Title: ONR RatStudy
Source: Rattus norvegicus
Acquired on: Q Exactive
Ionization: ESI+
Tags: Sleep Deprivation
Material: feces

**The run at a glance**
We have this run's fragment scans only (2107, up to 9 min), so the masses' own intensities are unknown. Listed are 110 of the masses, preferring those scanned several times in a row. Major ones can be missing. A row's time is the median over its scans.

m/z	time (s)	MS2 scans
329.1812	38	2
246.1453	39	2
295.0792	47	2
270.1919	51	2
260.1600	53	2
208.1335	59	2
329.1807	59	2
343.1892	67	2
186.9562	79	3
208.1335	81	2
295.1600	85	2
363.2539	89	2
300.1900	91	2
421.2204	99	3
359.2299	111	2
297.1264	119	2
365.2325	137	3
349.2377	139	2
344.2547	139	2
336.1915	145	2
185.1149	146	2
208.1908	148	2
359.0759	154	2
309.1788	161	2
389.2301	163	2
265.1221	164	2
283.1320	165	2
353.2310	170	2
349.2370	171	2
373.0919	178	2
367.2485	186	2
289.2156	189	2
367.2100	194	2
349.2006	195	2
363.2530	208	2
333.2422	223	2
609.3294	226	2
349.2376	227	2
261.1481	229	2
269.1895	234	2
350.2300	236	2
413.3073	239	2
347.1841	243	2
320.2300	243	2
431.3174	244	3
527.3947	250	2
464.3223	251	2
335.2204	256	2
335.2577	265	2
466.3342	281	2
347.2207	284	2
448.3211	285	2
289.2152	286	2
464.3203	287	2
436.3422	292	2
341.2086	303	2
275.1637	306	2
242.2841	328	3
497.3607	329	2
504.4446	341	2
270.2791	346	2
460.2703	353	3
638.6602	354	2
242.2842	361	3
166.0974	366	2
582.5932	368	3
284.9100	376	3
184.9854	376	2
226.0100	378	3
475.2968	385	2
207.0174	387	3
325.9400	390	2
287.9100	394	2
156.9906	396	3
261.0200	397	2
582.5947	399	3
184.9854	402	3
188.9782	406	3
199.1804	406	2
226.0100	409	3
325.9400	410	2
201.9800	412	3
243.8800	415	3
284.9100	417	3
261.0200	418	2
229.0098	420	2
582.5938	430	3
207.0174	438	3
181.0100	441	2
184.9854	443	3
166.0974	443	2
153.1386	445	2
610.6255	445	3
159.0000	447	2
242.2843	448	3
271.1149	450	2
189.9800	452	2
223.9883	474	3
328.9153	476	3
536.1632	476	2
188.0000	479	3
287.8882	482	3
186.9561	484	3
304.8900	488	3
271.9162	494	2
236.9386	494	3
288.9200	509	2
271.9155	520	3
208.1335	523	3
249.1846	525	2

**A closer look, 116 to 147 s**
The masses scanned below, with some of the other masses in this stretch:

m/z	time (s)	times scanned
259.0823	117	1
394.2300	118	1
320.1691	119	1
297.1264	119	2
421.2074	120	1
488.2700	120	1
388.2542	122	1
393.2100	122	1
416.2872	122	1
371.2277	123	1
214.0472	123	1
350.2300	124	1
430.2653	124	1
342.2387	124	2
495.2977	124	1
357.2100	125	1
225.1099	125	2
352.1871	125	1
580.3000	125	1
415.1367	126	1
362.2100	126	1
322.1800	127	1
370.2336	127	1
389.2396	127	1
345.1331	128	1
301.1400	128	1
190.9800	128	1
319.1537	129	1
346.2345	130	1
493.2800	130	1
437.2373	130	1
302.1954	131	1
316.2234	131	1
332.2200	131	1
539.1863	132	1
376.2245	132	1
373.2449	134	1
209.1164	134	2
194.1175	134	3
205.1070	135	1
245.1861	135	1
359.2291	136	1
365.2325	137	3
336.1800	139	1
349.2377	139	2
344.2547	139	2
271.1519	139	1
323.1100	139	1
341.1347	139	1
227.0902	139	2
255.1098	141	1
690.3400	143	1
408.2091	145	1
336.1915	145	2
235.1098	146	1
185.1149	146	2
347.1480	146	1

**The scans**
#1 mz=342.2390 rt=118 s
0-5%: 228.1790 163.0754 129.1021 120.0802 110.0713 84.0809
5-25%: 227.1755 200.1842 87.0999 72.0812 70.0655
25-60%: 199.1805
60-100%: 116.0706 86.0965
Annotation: Tentatively Ile-Ile-Pro, CCC(C)C(N)C(=O)NC(C(=O)N1CCCC1C(=O)O)C(C)CC or a related isomer (C17H31N3O4, [M+H]+).
Peak formulas, by exact mass: 70.0655 C4H8N+; 72.0812 C4H10N+; 84.0809 C5H10N+; 86.0965 C5H12N+; 116.0706 C5H10NO2+; 129.1021 C6H13N2O+; 163.0754 C10H11O2+; 199.1805 C11H23N2O+ (C6H9NO3 lost); 227.1755 C12H23N2O2+ (C5H9NO2 lost)
Chance of each structure for C17H31N3O4 [M+H]+: Ile-Ile-Pro, CCC(C)C(N)C(=O)NC(C(=O)N1CCCC1C(=O)O)C(C)CC 25%; Ile-Leu-Pro, CCC(C)C(N)C(=O)NC(CC(C)C)C(=O)N1CCCC1C(=O)O 8%; Leu-Ile-Pro, CCC(C)C(NC(=O)C(N)CC(C)C)C(=O)N1CCCC1C(=O)O 5%; Leu-Leu-Pro, CC(C)CC(N)C(=O)NC(CC(C)C)C(=O)N1CCCC1C(=O)O 5%; something else 57%

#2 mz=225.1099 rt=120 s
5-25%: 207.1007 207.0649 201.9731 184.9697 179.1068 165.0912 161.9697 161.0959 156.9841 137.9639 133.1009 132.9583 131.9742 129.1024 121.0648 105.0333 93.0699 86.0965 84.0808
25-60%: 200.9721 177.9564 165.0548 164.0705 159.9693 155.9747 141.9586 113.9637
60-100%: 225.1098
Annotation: Low-mass fragments fit 133.1009 C10H13+, 86.0965 C5H12N+, 84.0808 C5H10N+. No formula scored well. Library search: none.

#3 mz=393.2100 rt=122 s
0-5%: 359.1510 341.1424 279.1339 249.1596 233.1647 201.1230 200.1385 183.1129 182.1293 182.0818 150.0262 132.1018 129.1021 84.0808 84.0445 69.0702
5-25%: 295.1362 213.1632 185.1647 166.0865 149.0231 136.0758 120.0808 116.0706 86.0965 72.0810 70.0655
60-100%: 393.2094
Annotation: Best ion formula, uncertain: C17H30N4NaO5+. The call may need more than this one scan.
Peak formulas, by exact mass: 70.0655 C4H8N+; 72.0810 C4H10N+; 84.0445 C4H6NO+; 84.0808 C5H10N+; 86.0965 C5H12N+; 116.0706 C5H10NO2+; 120.0808 C8H10N+; 129.1021 C6H13N2O+; 136.0758 C8H10NO+; 149.0231 C8H5O3+; 166.0865 C9H12NO2+; 182.0818 C9H12NO3+; 182.1293 C9H16N3O+; 183.1129 C9H15N2O2+; 185.1647 C10H21N2O+; 201.1230 C9H17N2O3+ (C8H13N2NaO2 lost); 233.1647 C14H21N2O+ (C3H9N2NaO4 lost); 249.1596 C14H21N2O2+ (C3H9N2NaO3 lost); 279.1339 C14H19N2O4+; 295.1362 C11H20N4NaO4+ (C6H10O lost); 393.2094 precursor

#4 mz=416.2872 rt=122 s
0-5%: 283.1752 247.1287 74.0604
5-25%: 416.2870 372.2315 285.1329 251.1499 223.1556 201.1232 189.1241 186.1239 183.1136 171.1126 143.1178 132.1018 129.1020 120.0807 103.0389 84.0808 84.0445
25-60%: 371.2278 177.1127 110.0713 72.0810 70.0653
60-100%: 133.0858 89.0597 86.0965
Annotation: Best ion formula, uncertain: C18H42NO9+. A better scan would help confirm this.
Peak formulas, by exact mass: 89.0597 C4H9O2+; 103.0389 C4H7O3+; 133.0858 C6H13O3+; 177.1127 C8H17O4+; 223.1556 C13H21NO2+•; 283.1752 C12H27O7+ (C6H15NO2 lost); 371.2278 C16H35O9+ (C2H7N lost); 416.2870 precursor

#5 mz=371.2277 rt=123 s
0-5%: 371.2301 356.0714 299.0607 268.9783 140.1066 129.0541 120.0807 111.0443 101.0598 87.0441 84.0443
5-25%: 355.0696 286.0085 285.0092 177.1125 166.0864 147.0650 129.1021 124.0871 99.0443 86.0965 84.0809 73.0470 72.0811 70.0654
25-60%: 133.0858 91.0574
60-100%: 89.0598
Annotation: Low-mass fragments fit 89.0598 C4H9O2+, 86.0965 C5H12N+, 84.0809 C5H10N+, 72.0811 C4H10N+, 70.0654 C4H8N+. No formula scored well. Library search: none.

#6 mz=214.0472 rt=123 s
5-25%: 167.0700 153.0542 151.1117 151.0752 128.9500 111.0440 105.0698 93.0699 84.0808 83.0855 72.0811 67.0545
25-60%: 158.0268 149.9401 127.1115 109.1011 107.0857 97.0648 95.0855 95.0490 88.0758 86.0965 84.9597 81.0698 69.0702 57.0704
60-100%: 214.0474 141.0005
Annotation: Best ion formula, uncertain: C10H9NNaO3+. A better scan would help confirm this. Much of the strong signal is not assigned to this ion.

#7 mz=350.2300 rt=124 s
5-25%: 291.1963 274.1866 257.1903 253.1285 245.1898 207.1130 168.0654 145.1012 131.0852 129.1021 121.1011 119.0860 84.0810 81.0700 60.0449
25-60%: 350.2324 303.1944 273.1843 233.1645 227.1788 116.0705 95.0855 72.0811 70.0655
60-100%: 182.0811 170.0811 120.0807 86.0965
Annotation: Best ion formula, uncertain: C20H32NO4+.
Peak formulas, by exact mass: 60.0449 C2H6NO+; 70.0655 C4H8N+; 72.0811 C4H10N+; 81.0700 C6H9+; 84.0810 C5H10N+; 86.0965 C5H12N+; 95.0855 C7H11+; 116.0705 C5H10NO2+; 119.0860 C9H11+; 120.0807 C8H10N+; 121.1011 C9H13+; 131.0852 C10H11+; 145.1012 C11H13+; 168.0654 C8H10NO3+ (C12H22O lost); 170.0811 C8H12NO3+ (C12H20O lost); 182.0811 C9H12NO3+ (C11H20O lost); 227.1788 C17H23+ (C3H9NO4 lost); 245.1898 C17H25O+ (C3H7NO3 lost); 257.1903 C18H25O+ (C2H7NO3 lost); 273.1843 C18H25O2+ (C2H7NO2 lost); 291.1963 C18H27O3+ (C2H5NO lost); 303.1944 C19H27O3+ (CH5NO lost); 350.2324 precursor

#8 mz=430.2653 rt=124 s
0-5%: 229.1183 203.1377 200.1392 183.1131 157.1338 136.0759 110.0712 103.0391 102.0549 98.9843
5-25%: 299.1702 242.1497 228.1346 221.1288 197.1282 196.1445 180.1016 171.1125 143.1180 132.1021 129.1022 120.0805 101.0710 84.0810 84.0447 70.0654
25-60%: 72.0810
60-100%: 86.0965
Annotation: Best ion formula, uncertain: C19H36N5O6+.
Peak formulas, by exact mass: 70.0654 C4H8N+; 72.0810 C4H10N+; 84.0447 C4H6NO+; 84.0810 C5H10N+; 86.0965 C5H12N+; 101.0710 C4H9N2O+; 120.0805 C8H10N+; 129.1022 C6H13N2O+; 132.1021 C6H14NO2+; 143.1180 C7H15N2O+; 171.1125 C8H15N2O2+; 180.1016 C10H14NO2+; 196.1445 C10H18N3O+; 197.1282 C10H17N2O2+; 200.1392 C9H18N3O2+; 221.1288 C12H17N2O2+; 228.1346 C10H18N3O3+; 242.1497 C11H20N3O3+ (C8H16N2O3 lost); 299.1702 C13H23N4O4+ (C6H13NO2 lost)

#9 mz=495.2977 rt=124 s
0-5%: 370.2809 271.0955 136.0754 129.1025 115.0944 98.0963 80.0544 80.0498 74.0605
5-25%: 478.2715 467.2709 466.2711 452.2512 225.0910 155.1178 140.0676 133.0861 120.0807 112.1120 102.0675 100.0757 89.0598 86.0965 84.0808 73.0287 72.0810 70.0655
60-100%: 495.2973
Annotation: Likely formula C28H38N4O4 ([M+H]+, ion C28H39N4O4+).
Peak formulas, by exact mass: 70.0655 C4H8N+; 72.0810 C4H10N+; 73.0287 C3H5O2+; 74.0605 C3H8NO+; 80.0498 C5H6N+; 84.0808 C5H10N+; 86.0965 C5H12N+; 98.0963 C6H12N+; 100.0757 C5H10NO+; 112.1120 C7H14N+; 120.0807 C8H10N+; 129.1025 C6H13N2O+; 136.0754 C8H10NO+; 155.1178 C8H15N2O+; 225.0910 C15H13O2+; 271.0955 C16H15O4+; 452.2512 C26H34N3O4+ (C2H5N lost); 466.2711 C27H36N3O4+ (CH3N lost); 478.2715 C28H36N3O4+ (NH3 lost); 495.2973 precursor
Chance of each structure for C28H38N4O4 [M+H]+: O=C1CC2NCCCNCCCCN(CCCN1)C(=O)CCc1ccc(O)c(c1)Oc1ccc2cc1 (in silico) 13%; O=C1CC(c2ccc(O)cc2)NCCCNCCCCN(C(=O)C=Cc2ccc(O)cc2)CCCN1 3%; something else 84%

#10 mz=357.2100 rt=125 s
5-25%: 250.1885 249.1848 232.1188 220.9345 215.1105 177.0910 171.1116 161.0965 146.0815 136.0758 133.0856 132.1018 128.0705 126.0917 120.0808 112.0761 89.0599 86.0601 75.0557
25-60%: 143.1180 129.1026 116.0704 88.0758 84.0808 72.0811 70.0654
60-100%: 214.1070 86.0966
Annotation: Low-mass fragments fit 146.0815 C6H12NO3+, 120.0808 C8H10N+, 116.0704 C5H10NO2+, 89.0599 C4H9O2+, 88.0758 C4H10NO+, 86.0966 C5H12N+, 86.0601 C4H8NO+, 84.0808 C5H10N+, 75.0557 C2H7N2O+, 72.0811 C4H10N+, 70.0654 C4H8N+. No formula scored well. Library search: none.

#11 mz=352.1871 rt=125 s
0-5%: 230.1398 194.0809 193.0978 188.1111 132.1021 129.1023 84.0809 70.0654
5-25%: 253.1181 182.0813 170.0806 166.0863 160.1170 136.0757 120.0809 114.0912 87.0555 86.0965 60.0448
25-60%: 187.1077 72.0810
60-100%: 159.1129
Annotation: Tentatively Val-Ser-Phe, CC(C)C(N)C(=O)NC(CO)C(=O)NC(Cc1ccccc1)C(=O)O or a related isomer (C17H25N3O5, [M+H]+).
Peak formulas, by exact mass: 60.0448 C2H6NO+; 70.0654 C4H8N+; 72.0810 C4H10N+; 86.0965 C5H12N+; 87.0555 C3H7N2O+; 114.0912 C6H12NO+; 120.0809 C8H10N+; 129.1023 C6H13N2O+; 136.0757 C8H10NO+; 159.1129 C7H15N2O2+ (C10H11NO3 lost); 166.0863 C9H12NO2+ (C8H14N2O3 lost); 170.0806 C8H12NO3+ (C9H14N2O2 lost); 182.0813 C9H12NO3+ (C8H14N2O2 lost); 187.1077 C8H15N2O3+ (C9H11NO2 lost); 230.1398 C11H20NO4+ (C6H6N2O lost); 253.1181 C12H17N2O4+ (C5H9NO lost)

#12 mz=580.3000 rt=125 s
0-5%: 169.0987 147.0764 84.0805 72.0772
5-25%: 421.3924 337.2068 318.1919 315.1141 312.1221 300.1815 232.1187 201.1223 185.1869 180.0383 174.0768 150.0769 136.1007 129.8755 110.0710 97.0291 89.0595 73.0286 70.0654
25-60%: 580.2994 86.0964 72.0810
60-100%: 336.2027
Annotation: Low-mass fragments fit 97.0291 C5H5O2+, 89.0595 C4H9O2+, 86.0964 C5H12N+, 73.0286 C3H5O2+, 72.0810 C4H10N+, 70.0654 C4H8N+. No formula scored well. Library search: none.

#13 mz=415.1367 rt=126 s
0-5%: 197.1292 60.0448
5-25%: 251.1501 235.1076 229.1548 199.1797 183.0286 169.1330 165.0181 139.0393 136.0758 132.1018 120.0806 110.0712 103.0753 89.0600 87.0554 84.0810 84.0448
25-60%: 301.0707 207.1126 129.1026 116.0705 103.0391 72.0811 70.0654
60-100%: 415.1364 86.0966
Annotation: Low-mass fragments fit 120.0806 C8H10N+, 116.0705 C5H10NO2+, 103.0391 C4H7O3+, 89.0600 C4H9O2+, 87.0554 C3H7N2O+, 86.0966 C5H12N+, 84.0810 C5H10N+, 84.0448 C4H6NO+, 72.0811 C4H10N+, 70.0654 C4H8N+, 60.0448 C2H6NO+. No formula scored well. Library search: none.

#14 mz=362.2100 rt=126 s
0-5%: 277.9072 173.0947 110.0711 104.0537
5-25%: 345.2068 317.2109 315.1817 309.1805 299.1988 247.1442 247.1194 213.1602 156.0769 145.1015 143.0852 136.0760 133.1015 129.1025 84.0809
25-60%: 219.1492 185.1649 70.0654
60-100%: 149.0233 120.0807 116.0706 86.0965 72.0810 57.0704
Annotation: Tentatively Val-Phe-Pro, CC(C)C(N)C(=O)NC(Cc1ccccc1)C(=O)N1CCCC1C(=O)O or a related isomer (C19H27N3O4, [M+H]+).
Peak formulas, by exact mass: 57.0704 C4H9+; 70.0654 C4H8N+; 72.0810 C4H10N+; 84.0809 C5H10N+; 86.0965 C5H12N+; 110.0711 C5H8N3+; 116.0706 C5H10NO2+; 120.0807 C8H10N+; 129.1025 C6H13N2O+; 133.1015 C10H13+; 136.0760 C8H10NO+; 143.0852 C11H11+; 145.1015 C11H13+; 149.0233 C8H5O3+; 156.0769 C6H10N3O2+; 185.1649 C10H21N2O+ (C9H7NO3 lost); 213.1602 C11H21N2O2+ (C8H7NO2 lost); 219.1492 C13H19N2O+ (C6H9NO3 lost); 247.1442 C14H19N2O2+ (C5H9NO2 lost); 299.1988 C18H25N3O+•; 309.1805 C16H25N2O4+ (C3H3N lost); 317.2109 C18H27N3O2+•
Chance of each structure for C19H27N3O4 [M+H]+: Val-Phe-Pro, CC(C)C(N)C(=O)NC(Cc1ccccc1)C(=O)N1CCCC1C(=O)O 43%; something else 57%

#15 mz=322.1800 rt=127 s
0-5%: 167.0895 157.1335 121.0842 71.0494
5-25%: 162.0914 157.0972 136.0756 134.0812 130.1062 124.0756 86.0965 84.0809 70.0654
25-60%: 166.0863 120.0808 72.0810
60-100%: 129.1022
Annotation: Low-mass fragments fit 134.0812 C5H12NO3+, 120.0808 C8H10N+, 86.0965 C5H12N+, 84.0809 C5H10N+, 72.0810 C4H10N+, 70.0654 C4H8N+. Candidate ion formulas, none certain: C13H28N3O4S+ 0.10. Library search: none.

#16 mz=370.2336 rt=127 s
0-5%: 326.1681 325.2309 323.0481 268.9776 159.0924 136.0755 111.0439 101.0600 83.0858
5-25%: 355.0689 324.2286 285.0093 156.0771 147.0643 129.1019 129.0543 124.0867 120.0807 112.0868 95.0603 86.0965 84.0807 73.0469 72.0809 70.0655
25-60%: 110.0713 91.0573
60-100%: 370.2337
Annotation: Likely siloxane background ion.

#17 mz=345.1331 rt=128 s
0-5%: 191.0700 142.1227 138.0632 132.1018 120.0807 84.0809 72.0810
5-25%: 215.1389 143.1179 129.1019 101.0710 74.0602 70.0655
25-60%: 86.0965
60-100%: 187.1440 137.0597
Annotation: Low-mass fragments fit 101.0710 C4H9N2O+, 86.0965 C5H12N+, 74.0602 C3H8NO+, 70.0655 C4H8N+. No formula scored well. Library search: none.

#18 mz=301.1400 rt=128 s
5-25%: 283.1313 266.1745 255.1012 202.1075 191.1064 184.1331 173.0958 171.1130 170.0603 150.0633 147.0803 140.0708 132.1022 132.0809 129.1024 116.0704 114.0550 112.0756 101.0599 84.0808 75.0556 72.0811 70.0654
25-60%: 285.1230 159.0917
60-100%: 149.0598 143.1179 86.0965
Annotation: Low-mass fragments fit 132.0809 C9H10N+, 116.0704 C5H10NO2+, 114.0550 C5H8NO2+, 86.0965 C5H12N+, 84.0808 C5H10N+, 75.0556 C2H7N2O+, 72.0811 C4H10N+, 70.0654 C4H8N+. Candidate ion formulas, none certain: C13H21N2O6+ 0.42; C14H17N6O2+ 0.08. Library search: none.

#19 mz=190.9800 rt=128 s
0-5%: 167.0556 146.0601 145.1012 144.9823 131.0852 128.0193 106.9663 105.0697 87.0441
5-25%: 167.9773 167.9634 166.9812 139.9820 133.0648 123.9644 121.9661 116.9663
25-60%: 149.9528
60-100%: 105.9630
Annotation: Likely inorganic or metal-containing ion.

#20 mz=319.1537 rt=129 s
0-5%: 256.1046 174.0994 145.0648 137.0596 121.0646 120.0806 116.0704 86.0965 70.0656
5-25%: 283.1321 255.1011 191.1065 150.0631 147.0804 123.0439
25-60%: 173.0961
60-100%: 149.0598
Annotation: Best ion formula, uncertain: C18H23O5+.
Peak formulas, by exact mass: 123.0439 C7H7O2+ (C11H16O3 lost); 145.0648 C10H9O+ (C8H14O4 lost); 147.0804 C10H11O+ (C8H12O4 lost); 149.0598 C9H9O2+ (C9H14O3 lost); 173.0961 C12H13O+ (C6H10O4 lost); 191.1065 C12H15O2+ (C6H8O3 lost); 255.1011 C16H15O3+; 283.1321 C18H19O3+ (2 H2O lost)

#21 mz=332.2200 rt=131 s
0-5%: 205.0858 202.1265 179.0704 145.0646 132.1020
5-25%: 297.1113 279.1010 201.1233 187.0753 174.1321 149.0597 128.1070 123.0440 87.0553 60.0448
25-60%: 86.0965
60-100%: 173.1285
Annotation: Tentatively Ser-Ile-Ile, CCC(C)C(NC(=O)C(NC(=O)C(N)CO)C(C)CC)C(=O)O or a related isomer (C15H29N3O5, [M+H]+). Likely class: Carboxylic acids and derivatives.
Peak formulas, by exact mass: 60.0448 C2H6NO+; 86.0965 C5H12N+; 87.0553 C3H7N2O+; 123.0440 C7H7O2+; 128.1070 C7H14NO+; 145.0646 C10H9O+; 149.0597 C9H9O2+; 173.1285 C8H17N2O2+ (C7H13NO3 lost); 201.1233 C9H17N2O3+ (C6H13NO2 lost)
Chance of each structure for C15H29N3O5 [M+H]+: Ser-Ile-Ile, CCC(C)C(NC(=O)C(NC(=O)C(N)CO)C(C)CC)C(=O)O 9%; Ser-Leu-Leu, CC(C)CC(NC(=O)C(CC(C)C)NC(=O)C(N)CO)C(=O)O 4%; Ser-Ile-Leu, CCC(C)C(NC(=O)C(N)CO)C(=O)NC(CC(C)C)C(=O)O 3%; something else 84%

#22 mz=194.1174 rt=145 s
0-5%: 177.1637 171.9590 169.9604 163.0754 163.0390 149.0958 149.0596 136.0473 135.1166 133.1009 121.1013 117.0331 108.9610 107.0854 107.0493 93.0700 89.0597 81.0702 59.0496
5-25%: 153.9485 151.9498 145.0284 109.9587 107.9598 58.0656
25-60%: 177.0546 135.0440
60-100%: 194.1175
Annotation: Likely formula C11H15NO2 ([M+H]+, ion C11H16NO2+).

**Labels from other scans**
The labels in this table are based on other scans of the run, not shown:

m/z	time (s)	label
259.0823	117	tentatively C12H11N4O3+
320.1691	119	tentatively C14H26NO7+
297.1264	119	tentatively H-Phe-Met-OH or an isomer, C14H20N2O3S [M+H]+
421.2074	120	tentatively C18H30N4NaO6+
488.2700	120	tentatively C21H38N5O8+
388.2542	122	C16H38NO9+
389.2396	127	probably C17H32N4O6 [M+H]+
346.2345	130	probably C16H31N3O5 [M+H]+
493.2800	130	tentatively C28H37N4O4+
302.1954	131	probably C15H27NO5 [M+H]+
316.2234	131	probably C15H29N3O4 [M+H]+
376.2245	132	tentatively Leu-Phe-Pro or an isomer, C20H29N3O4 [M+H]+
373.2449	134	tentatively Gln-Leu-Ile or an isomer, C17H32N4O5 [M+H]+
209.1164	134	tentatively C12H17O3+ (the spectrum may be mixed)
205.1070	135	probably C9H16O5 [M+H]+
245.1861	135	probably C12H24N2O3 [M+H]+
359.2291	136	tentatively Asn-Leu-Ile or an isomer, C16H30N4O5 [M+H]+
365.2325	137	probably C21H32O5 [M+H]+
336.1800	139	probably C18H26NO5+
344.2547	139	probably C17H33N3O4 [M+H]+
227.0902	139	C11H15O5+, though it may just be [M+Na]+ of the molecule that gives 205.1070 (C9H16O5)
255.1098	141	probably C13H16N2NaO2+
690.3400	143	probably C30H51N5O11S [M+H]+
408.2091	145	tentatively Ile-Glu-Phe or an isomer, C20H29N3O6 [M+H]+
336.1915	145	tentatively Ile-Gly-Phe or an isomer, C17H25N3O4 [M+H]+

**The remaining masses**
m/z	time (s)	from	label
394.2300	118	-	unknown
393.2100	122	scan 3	tentatively C17H30N4NaO5+
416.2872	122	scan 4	tentatively C18H42NO9+
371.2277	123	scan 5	unknown
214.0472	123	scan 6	tentatively C10H9NNaO3+ (the spectrum may be mixed)
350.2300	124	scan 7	tentatively C20H32NO4+
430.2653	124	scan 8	tentatively C19H36N5O6+
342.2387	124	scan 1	tentatively Ile-Ile-Pro or an isomer, C17H31N3O4 [M+H]+
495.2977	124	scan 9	probably C28H38N4O4 [M+H]+
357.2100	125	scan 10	unknown
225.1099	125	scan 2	unknown
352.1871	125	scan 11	tentatively Val-Ser-Phe or an isomer, C17H25N3O5 [M+H]+
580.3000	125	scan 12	unknown
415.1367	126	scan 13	unknown
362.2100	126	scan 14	tentatively Val-Phe-Pro or an isomer, C19H27N3O4 [M+H]+
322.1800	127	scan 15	unknown
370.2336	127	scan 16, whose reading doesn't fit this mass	unknown
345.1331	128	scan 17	unknown
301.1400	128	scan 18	unknown
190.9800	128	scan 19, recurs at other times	probably an inorganic or metal-containing ion (perhaps background, or a peak's tail)
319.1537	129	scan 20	tentatively C18H23O5+
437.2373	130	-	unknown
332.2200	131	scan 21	tentatively Ser-Ile-Ile or an isomer, C15H29N3O5 [M+H]+
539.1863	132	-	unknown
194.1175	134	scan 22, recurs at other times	probably C11H15NO2 [M+H]+ (perhaps background, or a peak's tail)
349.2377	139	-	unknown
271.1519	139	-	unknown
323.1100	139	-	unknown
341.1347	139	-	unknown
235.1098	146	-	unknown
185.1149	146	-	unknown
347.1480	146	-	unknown